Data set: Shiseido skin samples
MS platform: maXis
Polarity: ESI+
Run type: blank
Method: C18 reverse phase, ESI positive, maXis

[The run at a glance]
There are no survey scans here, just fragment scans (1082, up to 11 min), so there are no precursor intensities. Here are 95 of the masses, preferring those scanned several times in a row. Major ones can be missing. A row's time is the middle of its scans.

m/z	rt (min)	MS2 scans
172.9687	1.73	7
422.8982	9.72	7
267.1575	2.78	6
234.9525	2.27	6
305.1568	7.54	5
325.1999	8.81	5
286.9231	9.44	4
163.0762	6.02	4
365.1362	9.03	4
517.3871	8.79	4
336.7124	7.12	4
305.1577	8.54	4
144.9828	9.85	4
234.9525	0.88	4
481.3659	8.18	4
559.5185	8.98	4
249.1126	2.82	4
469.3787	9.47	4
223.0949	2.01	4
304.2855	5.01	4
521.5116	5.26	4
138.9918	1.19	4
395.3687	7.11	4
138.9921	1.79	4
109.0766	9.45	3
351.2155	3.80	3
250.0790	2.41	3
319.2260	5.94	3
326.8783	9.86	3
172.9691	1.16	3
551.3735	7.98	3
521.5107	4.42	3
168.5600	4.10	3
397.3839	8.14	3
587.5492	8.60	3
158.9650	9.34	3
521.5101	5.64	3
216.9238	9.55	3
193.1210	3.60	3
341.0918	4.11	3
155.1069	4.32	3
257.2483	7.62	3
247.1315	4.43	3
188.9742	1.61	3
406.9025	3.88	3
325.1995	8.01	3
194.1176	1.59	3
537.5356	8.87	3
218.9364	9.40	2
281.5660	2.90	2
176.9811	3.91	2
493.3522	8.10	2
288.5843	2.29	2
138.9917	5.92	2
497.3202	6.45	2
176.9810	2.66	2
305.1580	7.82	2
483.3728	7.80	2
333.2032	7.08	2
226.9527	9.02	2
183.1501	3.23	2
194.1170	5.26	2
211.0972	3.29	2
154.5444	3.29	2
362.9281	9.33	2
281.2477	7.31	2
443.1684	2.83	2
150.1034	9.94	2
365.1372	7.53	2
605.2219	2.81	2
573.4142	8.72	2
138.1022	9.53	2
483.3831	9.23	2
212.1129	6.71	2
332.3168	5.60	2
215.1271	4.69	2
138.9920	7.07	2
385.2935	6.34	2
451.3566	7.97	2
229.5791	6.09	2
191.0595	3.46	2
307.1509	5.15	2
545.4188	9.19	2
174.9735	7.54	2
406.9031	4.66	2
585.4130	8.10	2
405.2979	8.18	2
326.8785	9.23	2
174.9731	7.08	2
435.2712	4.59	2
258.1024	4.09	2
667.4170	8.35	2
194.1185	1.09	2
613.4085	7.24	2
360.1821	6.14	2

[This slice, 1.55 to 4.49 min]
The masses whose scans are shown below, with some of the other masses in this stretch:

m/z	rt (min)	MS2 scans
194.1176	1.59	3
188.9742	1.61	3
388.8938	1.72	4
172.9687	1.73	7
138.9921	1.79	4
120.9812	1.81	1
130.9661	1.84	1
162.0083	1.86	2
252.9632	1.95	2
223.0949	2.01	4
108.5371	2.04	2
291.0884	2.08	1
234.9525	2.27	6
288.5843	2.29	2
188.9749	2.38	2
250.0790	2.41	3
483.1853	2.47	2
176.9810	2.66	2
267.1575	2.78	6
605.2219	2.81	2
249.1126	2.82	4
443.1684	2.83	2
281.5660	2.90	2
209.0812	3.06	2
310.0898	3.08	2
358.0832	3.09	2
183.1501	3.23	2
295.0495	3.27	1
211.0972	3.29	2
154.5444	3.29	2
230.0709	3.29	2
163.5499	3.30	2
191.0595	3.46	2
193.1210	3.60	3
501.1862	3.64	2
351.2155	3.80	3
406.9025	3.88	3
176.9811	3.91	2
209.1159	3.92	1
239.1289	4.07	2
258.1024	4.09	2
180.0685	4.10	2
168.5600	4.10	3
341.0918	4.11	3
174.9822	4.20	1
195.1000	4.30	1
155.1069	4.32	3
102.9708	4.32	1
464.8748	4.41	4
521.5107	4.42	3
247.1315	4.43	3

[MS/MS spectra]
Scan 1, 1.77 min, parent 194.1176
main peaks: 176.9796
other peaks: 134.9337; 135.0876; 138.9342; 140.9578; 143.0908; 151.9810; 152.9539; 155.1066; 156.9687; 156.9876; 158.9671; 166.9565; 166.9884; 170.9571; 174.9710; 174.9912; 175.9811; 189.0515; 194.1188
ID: Composition C11H16NO2+; not identified further. This scan alone may not settle the call. Much of the strong signal is not assigned to this ion.

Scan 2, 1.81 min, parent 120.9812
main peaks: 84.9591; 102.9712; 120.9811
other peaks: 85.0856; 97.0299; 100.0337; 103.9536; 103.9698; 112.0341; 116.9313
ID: Neutral losses: H2O to 102.9712, 2 H2O to 84.9591.

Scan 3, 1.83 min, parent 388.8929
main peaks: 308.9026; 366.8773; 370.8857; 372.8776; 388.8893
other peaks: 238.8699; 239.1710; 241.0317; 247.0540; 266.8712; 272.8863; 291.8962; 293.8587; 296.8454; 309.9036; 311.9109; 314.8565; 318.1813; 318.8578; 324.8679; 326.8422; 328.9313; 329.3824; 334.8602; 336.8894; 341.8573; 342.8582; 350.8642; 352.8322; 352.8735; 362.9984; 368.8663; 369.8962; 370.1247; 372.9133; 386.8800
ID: Neutral losses: 2 H2O to 352.8735, 3 H2O to 334.8602.

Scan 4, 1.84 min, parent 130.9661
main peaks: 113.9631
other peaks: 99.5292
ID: Reads as inorganic or metal-containing ion. This scan alone may not settle the call. Estimated probability 0.76.

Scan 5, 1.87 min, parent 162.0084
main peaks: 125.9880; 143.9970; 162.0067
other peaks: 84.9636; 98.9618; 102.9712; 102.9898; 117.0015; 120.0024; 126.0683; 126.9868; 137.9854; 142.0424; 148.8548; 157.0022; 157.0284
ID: Reads as iron adduct ion (FeC3H10N2O2+). Estimated probability 0.95.

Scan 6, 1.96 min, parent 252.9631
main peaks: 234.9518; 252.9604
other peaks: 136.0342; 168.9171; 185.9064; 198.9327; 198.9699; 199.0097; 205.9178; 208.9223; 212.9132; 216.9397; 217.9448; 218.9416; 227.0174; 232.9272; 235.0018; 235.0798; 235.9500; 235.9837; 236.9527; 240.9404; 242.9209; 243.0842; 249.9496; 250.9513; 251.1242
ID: Reads as inorganic or metal-containing ion. Estimated probability 0.80.

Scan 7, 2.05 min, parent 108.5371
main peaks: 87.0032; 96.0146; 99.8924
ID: Reads as inorganic or metal-containing ion. This scan alone may not settle the call. Estimated probability 0.78.

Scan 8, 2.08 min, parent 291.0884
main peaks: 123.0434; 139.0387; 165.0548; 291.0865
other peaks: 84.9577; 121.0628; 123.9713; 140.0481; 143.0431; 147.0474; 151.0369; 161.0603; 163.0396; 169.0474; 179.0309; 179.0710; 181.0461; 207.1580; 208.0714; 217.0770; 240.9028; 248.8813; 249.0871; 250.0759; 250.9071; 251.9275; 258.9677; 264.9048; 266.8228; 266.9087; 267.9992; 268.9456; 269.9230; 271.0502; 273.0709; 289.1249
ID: [M+H]+ of C15H14O6, probably epicatechin, Oc1cc(O)c2c(c1)OC(c1ccc(O)c(O)c1)C(O)C2. Estimated probability 0.80.
Possible structures for C15H14O6 [M+H]+ (probability):
  epicatechin, Oc1cc(O)c2c(c1)OC(c1ccc(O)c(O)c1)C(O)C2: 80%
  something else: 20%
Peak formulas, by exact mass:
  291.0865 = precursor
  165.0548 = C9H9O3+
  161.0603 = C10H9O2+
  139.0387 = C7H7O3+
  123.0434 = C7H7O2+

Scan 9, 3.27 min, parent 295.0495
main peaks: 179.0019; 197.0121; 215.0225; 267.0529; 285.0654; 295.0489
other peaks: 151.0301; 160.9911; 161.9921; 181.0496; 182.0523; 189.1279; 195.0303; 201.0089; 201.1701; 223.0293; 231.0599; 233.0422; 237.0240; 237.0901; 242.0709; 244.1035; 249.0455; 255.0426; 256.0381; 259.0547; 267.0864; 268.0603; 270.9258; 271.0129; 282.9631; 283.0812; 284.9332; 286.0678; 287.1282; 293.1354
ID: Reads as metal adduct ion. Estimated probability 0.83.

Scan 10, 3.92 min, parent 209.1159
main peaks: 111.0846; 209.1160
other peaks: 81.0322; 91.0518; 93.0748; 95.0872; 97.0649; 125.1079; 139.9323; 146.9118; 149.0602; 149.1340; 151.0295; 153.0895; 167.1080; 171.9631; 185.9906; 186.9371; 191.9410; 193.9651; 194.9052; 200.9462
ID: Unassigned.

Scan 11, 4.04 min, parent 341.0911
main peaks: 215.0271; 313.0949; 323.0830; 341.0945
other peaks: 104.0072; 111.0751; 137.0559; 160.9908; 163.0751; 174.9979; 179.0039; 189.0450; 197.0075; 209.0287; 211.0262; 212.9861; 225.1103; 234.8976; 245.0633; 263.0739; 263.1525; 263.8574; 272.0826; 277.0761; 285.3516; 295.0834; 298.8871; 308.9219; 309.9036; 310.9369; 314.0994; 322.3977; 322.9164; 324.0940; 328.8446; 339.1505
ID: Neutral losses: H2O to 323.0830, CO to 313.0949, CH2O2 to 295.0834. Ranked ion formulas (unconfirmed): C13H17N4O5S+ 0.12.

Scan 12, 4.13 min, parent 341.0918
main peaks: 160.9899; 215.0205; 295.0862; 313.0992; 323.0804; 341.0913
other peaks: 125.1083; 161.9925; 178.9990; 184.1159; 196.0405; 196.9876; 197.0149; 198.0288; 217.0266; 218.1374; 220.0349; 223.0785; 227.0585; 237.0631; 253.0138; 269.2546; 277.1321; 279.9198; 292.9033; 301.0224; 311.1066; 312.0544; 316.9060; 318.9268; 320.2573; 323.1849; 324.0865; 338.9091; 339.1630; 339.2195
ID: Neutral losses: H2O to 323.0804, CO to 313.0992, CH2O2 to 295.0862. Ranked ion formulas (unconfirmed): C13H17N4O5S+ 0.29.

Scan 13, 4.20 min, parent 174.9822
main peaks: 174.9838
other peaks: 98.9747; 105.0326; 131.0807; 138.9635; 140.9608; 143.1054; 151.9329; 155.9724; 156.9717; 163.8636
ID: Reads as inorganic or metal-containing ion. This scan alone may not settle the call. Estimated probability 0.75.

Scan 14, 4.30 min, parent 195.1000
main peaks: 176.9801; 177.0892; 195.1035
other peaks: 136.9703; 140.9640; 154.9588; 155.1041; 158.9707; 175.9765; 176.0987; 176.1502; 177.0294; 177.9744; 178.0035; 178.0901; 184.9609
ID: Best ion formula, uncertain: C9H16NaO3+. This ion alone may not settle the call.

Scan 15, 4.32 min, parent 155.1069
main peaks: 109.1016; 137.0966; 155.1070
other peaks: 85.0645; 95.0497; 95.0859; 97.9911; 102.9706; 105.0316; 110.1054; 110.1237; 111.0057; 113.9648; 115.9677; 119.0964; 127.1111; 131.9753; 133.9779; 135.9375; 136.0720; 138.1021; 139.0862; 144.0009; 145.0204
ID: Ion C9H15O2+, likely [M+H]+ of C9H14O2; structure open. This scan alone may not settle the call. Estimated probability 0.75.
Possible structures for C9H14O2 [M+H]+ (probability):
  5-pentyl-3H-furan-2-one, CCCCCC1=CCC(=O)O1: 19%
  something else: 81%
Peak formulas, by exact mass:
  155.1070 = precursor
  137.0966 = C9H13O+ loss of H2O
  109.1016 = C8H13+ loss of CH2O2
  95.0859 = C7H11+ loss of C2H4O2
  95.0497 = C6H7O+ loss of C3H8O
  85.0645 = C5H9O+ loss of C4H6O

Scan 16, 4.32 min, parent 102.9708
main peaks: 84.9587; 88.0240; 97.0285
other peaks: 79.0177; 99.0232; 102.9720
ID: Reads as inorganic or metal-containing ion. This scan alone may not settle the call. Estimated probability 0.78.

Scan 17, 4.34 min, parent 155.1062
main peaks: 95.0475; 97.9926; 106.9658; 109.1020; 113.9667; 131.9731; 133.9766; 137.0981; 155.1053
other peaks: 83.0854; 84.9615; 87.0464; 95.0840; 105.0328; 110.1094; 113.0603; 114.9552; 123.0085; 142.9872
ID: Ion C9H15O2+, likely [M+H]+ of C9H14O2; structure open.

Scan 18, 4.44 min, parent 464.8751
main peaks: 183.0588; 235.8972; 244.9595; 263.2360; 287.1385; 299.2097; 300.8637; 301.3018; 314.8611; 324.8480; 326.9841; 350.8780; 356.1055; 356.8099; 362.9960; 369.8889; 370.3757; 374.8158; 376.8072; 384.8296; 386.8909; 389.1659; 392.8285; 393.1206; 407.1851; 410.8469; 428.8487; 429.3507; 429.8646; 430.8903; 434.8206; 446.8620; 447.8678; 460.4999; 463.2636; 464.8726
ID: Neutral losses: H2O to 446.8620, H2S to 430.8903, 3 H2O to 410.8469.

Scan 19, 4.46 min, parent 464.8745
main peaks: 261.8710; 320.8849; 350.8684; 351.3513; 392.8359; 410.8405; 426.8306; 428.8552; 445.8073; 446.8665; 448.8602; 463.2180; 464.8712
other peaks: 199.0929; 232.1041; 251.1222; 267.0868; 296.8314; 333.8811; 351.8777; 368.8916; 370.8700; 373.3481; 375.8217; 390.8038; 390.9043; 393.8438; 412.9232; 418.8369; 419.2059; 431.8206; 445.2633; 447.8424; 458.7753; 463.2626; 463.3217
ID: Neutral losses: H2O to 446.8665, 2 H2O to 428.8552, 3 H2O to 410.8405.

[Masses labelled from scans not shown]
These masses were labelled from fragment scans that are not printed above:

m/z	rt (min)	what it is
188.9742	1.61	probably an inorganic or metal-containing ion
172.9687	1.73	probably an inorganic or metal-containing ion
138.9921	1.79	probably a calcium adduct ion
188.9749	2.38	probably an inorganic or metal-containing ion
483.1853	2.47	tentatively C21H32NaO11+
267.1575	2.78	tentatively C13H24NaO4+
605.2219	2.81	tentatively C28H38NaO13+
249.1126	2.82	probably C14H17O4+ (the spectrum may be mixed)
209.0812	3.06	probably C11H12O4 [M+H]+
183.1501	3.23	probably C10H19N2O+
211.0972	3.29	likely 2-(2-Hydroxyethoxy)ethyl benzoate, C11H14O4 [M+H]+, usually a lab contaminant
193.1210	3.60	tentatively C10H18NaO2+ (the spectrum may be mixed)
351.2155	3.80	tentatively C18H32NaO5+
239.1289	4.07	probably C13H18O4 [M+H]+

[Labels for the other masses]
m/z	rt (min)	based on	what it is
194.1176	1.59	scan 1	probably C11H16NO2+ (the spectrum may be mixed)
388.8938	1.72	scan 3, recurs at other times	unassigned (perhaps background, or a peak's tail)
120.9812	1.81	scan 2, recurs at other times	unassigned (perhaps background, or a peak's tail)
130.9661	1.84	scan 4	probably an inorganic or metal-containing ion
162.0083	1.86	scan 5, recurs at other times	probably an iron adduct ion (perhaps background, or a peak's tail)
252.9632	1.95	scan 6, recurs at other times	probably an inorganic or metal-containing ion (perhaps background, or a peak's tail)
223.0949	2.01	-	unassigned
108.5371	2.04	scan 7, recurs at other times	probably an inorganic or metal-containing ion (perhaps background, or a peak's tail)
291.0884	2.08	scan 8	likely epicatechin, C15H14O6 [M+H]+
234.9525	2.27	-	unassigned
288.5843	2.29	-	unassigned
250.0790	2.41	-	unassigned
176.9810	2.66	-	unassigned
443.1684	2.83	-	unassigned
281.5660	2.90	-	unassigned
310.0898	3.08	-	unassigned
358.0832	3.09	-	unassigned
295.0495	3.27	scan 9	probably a metal adduct ion
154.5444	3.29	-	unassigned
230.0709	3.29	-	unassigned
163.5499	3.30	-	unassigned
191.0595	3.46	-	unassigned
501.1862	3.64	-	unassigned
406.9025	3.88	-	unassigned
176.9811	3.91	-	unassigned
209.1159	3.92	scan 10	unassigned
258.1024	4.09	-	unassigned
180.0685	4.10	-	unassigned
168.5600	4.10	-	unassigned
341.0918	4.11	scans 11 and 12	unassigned
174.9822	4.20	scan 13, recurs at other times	probably an inorganic or metal-containing ion (perhaps background, or a peak's tail)
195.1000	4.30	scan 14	tentatively C9H16NaO3+
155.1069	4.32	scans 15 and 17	probably C9H14O2 [M+H]+
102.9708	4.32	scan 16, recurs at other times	probably an inorganic or metal-containing ion (perhaps background, or a peak's tail)
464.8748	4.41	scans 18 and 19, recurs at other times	unassigned (perhaps background, or a peak's tail)
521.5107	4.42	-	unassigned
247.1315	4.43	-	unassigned